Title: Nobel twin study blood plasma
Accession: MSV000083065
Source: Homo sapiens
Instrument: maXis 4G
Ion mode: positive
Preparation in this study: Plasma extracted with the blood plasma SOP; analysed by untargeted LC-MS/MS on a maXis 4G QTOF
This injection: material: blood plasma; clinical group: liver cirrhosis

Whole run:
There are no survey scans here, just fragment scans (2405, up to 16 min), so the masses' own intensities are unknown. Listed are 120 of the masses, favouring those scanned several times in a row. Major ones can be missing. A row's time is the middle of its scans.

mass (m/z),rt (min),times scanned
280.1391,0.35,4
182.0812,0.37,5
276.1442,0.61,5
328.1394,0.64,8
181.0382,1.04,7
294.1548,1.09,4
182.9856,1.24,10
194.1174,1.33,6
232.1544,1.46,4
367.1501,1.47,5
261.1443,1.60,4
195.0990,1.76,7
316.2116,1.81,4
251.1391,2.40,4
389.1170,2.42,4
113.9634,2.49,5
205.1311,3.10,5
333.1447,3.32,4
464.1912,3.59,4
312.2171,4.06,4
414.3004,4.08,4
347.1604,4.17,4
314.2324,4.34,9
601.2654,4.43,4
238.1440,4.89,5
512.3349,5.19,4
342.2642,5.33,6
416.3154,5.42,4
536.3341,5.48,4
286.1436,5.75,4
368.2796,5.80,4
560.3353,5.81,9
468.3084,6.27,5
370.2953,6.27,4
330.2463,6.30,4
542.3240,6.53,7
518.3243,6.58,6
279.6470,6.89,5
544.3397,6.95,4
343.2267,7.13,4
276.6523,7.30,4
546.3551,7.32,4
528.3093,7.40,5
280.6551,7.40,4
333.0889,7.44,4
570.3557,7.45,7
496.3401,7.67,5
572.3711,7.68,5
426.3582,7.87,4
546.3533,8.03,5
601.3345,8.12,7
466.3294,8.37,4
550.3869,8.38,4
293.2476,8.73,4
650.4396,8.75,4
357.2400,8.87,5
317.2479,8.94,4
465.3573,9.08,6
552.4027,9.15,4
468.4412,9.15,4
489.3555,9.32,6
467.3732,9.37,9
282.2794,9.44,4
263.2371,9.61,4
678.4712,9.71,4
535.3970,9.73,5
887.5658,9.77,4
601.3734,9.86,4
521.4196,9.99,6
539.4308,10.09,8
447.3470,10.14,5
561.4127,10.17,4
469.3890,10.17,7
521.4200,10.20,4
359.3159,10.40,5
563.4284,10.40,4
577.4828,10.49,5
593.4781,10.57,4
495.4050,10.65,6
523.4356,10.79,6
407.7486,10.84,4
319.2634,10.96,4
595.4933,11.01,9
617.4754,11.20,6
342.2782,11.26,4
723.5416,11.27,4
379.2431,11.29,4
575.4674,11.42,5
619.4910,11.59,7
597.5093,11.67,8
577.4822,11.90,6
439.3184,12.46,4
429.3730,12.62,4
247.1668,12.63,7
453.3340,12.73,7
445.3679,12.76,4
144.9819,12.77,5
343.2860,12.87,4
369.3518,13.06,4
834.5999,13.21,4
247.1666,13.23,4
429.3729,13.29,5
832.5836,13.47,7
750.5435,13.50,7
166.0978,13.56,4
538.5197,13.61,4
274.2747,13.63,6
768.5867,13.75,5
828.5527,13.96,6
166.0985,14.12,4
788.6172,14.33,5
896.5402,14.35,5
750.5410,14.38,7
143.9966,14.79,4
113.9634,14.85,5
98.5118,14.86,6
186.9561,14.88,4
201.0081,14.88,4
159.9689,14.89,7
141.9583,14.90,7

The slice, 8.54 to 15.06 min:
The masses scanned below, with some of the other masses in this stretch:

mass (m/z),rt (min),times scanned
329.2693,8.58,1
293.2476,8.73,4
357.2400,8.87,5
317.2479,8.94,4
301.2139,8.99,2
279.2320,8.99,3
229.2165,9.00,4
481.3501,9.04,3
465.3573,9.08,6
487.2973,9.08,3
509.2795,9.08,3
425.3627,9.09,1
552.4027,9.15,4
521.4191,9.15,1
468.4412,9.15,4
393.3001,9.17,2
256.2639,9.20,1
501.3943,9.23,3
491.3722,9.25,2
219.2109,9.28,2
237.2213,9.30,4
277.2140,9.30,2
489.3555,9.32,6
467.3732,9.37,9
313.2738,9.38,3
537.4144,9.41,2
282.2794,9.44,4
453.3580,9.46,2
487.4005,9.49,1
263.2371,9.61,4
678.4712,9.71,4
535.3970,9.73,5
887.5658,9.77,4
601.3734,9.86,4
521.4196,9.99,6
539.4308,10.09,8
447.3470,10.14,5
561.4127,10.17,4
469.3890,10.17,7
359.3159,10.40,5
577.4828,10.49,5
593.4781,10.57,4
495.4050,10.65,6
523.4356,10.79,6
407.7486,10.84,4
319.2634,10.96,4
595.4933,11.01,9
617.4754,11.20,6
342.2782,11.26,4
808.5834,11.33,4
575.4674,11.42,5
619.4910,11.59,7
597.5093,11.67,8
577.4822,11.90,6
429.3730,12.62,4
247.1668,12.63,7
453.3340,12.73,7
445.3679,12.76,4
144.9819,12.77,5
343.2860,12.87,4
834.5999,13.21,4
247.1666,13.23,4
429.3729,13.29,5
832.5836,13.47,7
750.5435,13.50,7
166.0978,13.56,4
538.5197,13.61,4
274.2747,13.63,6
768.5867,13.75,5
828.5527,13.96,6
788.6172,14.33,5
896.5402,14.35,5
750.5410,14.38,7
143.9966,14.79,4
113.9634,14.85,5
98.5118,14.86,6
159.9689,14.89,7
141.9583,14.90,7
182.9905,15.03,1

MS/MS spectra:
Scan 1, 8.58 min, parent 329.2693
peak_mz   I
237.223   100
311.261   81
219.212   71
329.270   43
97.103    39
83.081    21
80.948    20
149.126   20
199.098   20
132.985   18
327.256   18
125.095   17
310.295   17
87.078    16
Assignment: Best ion formula, uncertain: C19H37O4+.

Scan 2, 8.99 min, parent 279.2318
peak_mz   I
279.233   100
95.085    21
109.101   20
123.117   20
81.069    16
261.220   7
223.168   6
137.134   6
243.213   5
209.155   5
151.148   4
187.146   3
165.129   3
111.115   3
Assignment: Likely the lipid FA 18:3 (C18H30O2, [M+H]+). (p = 0.80).
Assigned peaks:
279.233 = precursor
223.168 = C14H23O2+ loss of C4H8
151.148 = C11H19+ loss of C7H12O2
123.117 = C9H15+ loss of C9H16O2
109.101 = C8H13+ loss of C10H18O2
95.085 = C7H11+ loss of C11H20O2
81.069 = C6H9+ loss of C12H22O2

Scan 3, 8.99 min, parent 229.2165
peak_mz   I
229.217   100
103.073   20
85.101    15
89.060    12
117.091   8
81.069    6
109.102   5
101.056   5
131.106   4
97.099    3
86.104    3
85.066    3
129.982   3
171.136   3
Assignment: Likely formula C14H28O2 ([M+H]+, ion C14H29O2+). A better scan would help confirm this. (p = 0.93).
Assigned peaks:
229.217 = precursor
131.106 = C7H15O2+ loss of C7H14
117.091 = C6H13O2+ loss of C8H16
109.102 = C8H13+
85.101 = C6H13+ loss of C8H16O2
81.069 = C6H9+
Chance of each structure for C14H28O2 [M+H]+:
Ethyl dodecanoate, CCCCCCCCCCCC(=O)OCC, p=0.07
Myristic acid, CCCCCCCCCCCCCC(=O)O, p=0.07
not listed, p=0.86

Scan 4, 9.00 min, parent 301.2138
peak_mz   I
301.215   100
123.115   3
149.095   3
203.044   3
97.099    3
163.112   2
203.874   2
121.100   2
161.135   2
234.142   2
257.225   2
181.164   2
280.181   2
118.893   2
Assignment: Comes out with scan 2, and together they fit one molecule, C18H30O2, as [M+H]+ there and [M+Na]+ here. The ion is then C18H30NaO2+.

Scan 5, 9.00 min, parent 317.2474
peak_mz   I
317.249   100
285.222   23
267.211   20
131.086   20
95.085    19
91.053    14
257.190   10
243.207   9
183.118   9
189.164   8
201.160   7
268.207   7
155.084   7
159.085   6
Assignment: Fragments with one fitting formula: 95.085 C7H11+.

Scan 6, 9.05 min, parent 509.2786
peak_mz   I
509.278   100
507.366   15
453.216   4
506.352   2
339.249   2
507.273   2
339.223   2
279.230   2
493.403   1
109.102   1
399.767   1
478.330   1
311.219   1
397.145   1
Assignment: Best ion formula, uncertain: C29H43NaO4P+. This ion alone may not settle the call.

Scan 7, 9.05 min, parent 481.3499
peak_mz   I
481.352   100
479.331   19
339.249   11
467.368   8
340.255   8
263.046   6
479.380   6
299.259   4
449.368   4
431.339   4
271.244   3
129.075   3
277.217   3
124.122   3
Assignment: Best ion formula, uncertain: C26H50NaO6+. A better scan would help confirm this.

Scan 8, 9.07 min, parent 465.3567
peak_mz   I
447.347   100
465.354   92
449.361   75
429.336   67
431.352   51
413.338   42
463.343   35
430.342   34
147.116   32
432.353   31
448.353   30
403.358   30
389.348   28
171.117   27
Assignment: Best ion formula, uncertain: C28H49O5+.

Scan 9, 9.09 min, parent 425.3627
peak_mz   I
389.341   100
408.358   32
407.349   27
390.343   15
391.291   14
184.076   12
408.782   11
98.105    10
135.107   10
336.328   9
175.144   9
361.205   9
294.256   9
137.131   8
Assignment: Best ion formula, uncertain: C26H49O4+. (p = 0.80).
Assigned peaks:
389.341 = C26H45O2+ loss of 2 H2O

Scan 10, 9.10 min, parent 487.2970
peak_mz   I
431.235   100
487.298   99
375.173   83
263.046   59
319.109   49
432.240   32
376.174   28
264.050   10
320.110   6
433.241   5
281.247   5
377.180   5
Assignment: [M+H]+ of C29H43O4P; best candidate, uncertain: CC(C)(C)c1cc2c(c(C(C)(C)C)c1)OP(=O)(O)Oc1c(cc(C(C)(C)C)cc1C(C)(C)C)C2. (p = 0.56). Class: Organic phosphoric acids and derivatives.
Assigned peaks:
487.298 = precursor
431.235 = C25H36O4P+ loss of C4H8
375.173 = C21H28O4P+ loss of C8H16
319.109 = C17H20O4P+ loss of C12H24
263.046 = C13H12O4P+
Chance of each structure for C29H43O4P [M+H]+:
CC(C)(C)c1cc2c(c(C(C)(C)C)c1)OP(=O)(O)Oc1c(cc(C(C)(C)C)cc1C(C)(C)C)C2, p=0.56
COP1(=O)Oc2c(cc(C(C)(C)C)cc2C(C)(C)C)-c2cc(C(C)(C)C)cc(C(C)(C)C)c2O1, p=0.03
CC(C)(C)c1cc(C(C)(C)C)c2cc1Cc1cc(c(C(C)(C)C)cc1C(C)(C)C)OP(=O)(O)O2, p=0.03
not listed, p=0.38

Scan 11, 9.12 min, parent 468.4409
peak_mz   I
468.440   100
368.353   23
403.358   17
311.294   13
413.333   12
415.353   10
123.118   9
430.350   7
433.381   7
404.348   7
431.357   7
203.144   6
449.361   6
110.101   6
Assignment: Best ion formula, uncertain: C29H58NO3+.

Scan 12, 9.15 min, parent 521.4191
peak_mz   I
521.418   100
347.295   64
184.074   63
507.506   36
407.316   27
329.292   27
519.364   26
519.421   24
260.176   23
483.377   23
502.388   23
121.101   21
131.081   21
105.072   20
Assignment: Fragments with one fitting formula: 131.081 C5H11N2O2+, 121.101 C9H13+.

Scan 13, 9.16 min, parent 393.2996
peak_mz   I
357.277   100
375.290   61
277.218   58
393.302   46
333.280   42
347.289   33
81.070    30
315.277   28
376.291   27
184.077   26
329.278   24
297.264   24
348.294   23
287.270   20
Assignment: Ion formula C24H41O4+; adduct and structure open.

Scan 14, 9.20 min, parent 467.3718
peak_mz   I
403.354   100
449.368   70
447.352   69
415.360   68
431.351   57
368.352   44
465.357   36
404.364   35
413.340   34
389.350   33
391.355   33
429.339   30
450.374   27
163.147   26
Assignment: Best ion formula, uncertain: C28H51O5+. A better scan would help confirm this.

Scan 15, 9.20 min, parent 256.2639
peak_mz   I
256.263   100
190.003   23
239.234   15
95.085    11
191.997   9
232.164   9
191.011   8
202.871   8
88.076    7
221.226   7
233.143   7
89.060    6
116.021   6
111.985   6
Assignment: Ion formula C16H34NO+; adduct and structure open. A better scan would help confirm this.

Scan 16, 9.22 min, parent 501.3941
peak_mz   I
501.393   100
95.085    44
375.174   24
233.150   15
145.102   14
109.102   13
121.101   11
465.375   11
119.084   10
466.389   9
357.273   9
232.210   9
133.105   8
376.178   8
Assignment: Ion formula C32H53O4+; adduct and structure open.

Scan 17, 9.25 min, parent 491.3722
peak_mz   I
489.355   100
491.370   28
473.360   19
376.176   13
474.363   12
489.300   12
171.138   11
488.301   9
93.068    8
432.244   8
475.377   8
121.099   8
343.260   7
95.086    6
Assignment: Best ion formula, uncertain: C30H51O5+.

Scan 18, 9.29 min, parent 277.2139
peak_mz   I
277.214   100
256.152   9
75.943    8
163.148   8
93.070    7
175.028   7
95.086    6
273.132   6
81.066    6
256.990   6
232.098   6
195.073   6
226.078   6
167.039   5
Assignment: Ion formula C16H30NaO2+; adduct and structure open. This ion alone may not settle the call.

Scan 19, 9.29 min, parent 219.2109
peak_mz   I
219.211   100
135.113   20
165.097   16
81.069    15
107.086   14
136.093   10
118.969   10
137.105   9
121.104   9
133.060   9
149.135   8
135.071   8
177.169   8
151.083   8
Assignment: Best ion formula, uncertain: C16H27+.

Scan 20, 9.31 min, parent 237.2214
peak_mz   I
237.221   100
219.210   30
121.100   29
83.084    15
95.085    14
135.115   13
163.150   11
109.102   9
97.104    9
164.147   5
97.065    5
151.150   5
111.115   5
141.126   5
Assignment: Ion formula C16H29O+; adduct and structure open.

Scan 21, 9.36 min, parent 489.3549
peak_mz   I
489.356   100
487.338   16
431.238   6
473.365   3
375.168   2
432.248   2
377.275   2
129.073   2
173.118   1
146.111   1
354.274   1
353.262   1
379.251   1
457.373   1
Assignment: Best ion formula, uncertain: C28H50NaO5+. A better scan would help confirm this.

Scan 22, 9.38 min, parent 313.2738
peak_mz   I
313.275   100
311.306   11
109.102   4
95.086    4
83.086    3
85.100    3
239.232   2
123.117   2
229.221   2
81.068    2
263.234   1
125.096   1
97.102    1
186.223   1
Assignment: Ion formula C19H37O3+; adduct and structure open.

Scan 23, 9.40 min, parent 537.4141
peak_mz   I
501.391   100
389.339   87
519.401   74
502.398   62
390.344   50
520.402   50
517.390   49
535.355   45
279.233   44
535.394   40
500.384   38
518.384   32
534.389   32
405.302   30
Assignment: Best ion formula, uncertain: C32H57O6+. A better scan would help confirm this.

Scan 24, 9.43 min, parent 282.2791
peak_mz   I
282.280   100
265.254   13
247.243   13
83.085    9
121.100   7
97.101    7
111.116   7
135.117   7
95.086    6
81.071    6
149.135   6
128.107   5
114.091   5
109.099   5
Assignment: Ion formula C18H36NO+; adduct and structure open. (p = 1.00). Class: Fatty Acyls.
Assigned peaks:
282.280 = precursor
247.243 = C18H31+ loss of H2O + NH3
135.117 = C10H15+
128.107 = C7H14NO+ loss of C11H22
121.100 = C9H13+
114.091 = C6H12NO+ loss of C12H24
97.101 = C7H13+ loss of C11H23NO
95.086 = C7H11+ loss of C11H25NO
83.085 = C6H11+ loss of C12H25NO
81.071 = C6H9+

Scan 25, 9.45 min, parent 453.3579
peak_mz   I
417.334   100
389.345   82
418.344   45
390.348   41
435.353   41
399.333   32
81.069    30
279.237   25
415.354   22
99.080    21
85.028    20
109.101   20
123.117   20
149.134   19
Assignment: Best ion formula, uncertain: C27H49O5+.

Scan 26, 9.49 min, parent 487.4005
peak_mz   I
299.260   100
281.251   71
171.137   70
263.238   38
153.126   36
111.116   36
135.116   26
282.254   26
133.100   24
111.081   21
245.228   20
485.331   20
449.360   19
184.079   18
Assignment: Best ion formula, uncertain: C28H55O6+. A better scan would help confirm this.

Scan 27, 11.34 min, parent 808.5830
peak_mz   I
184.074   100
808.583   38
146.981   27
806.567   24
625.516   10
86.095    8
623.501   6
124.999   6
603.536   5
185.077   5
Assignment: Tentatively the lipid PC 38:5 (C46H82NO8P, [M+H]+). (p = 0.55).
Assigned peaks:
808.583 = precursor
184.074 = C5H15NO4P+
124.999 = C2H6O4P+
86.095 = C5H12N+

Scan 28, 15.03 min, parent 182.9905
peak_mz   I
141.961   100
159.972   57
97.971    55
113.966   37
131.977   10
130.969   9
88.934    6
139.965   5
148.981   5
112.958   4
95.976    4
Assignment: Reads as inorganic or metal-containing ion. (p = 0.80)

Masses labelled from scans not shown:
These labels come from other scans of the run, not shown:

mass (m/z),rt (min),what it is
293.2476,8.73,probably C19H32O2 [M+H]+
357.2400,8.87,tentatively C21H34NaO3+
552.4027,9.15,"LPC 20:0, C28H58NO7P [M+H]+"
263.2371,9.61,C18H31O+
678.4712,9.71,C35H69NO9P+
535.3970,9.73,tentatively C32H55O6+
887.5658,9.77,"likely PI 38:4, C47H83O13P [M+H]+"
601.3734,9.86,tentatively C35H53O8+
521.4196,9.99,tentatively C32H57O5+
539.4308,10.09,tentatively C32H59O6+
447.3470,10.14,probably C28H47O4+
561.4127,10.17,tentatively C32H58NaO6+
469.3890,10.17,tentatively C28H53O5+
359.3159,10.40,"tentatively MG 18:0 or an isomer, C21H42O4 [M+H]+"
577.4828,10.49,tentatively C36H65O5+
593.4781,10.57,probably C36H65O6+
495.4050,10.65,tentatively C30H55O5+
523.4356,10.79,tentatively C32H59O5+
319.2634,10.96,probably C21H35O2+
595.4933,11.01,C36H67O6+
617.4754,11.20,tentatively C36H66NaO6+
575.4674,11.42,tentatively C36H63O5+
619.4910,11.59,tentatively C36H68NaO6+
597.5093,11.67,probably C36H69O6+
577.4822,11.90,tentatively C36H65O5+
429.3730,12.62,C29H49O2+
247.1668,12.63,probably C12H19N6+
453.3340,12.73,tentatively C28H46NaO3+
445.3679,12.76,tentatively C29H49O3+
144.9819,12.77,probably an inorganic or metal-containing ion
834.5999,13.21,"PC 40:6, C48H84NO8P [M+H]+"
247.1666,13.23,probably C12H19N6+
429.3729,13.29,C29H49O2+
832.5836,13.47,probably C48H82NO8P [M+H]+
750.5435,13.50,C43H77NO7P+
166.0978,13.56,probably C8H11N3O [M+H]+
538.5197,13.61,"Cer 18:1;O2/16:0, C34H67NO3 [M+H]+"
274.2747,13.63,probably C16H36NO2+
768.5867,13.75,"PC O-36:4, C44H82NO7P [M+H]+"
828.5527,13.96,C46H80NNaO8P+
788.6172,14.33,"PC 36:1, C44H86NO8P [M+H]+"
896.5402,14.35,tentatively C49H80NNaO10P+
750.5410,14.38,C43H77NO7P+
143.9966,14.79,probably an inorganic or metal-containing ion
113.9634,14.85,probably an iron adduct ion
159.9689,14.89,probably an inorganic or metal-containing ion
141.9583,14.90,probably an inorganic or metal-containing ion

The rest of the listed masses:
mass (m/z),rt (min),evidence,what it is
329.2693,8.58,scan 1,tentatively C19H37O4+
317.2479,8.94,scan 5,not assigned
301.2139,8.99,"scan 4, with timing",probably [M+Na]+ of the molecule that gives 279.2320 (likely FA 18:3)
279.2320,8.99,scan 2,"likely FA 18:3, C18H30O2 [M+H]+"
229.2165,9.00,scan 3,probably C14H28O2 [M+H]+
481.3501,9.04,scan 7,tentatively C26H50NaO6+
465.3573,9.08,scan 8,tentatively C28H49O5+
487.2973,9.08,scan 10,"tentatively CC(C)(C)c1cc2c(c(C(C)(C)C)c1)OP(=O)(O)Oc1c(cc(C(C)(C)C)cc1C(C)(C)C)C2, C29H43O4P [M+H]+, usually a lab contaminant"
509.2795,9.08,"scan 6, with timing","probably [M+Na]+ of the molecule that gives 487.2973 (C29H43O4P), usually a lab contaminant"
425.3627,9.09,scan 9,tentatively C26H49O4+
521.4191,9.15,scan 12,not assigned
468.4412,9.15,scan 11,tentatively C29H58NO3+
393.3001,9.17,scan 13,probably C24H41O4+
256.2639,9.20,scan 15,probably C16H34NO+
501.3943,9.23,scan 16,probably C32H53O4+
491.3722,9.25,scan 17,tentatively C30H51O5+
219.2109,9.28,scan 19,tentatively C16H27+
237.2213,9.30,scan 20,probably C16H29O+
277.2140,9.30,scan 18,probably C16H30NaO2+
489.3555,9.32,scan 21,tentatively C28H50NaO5+
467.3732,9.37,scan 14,tentatively C28H51O5+
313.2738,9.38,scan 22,probably C19H37O3+
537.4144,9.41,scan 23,tentatively C32H57O6+
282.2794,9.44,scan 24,C18H36NO+
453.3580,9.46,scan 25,tentatively C27H49O5+
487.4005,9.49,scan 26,tentatively C28H55O6+
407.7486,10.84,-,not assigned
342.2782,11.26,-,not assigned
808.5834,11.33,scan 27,"tentatively PC 38:5, C46H82NO8P [M+H]+"
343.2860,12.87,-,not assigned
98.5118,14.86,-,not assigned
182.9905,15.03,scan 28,probably an inorganic or metal-containing ion

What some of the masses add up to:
- At 8.99 min, 2 masses probably come from one molecule, likely FA 18:3 (C18H30O2): 279.2320 [M+H]+ and 301.2139 [M+Na]+.
- At 9.08 min, 2 masses probably come from one molecule, tentatively CC(C)(C)c1cc2c(c(C(C)(C)C)c1)OP(=O)(O)Oc1c(cc(C(C)(C)C)cc1C(C)(C)C)C2 (C29H43O4P), usually a lab contaminant: 487.2973 [M+H]+ and 509.2795 [M+Na]+.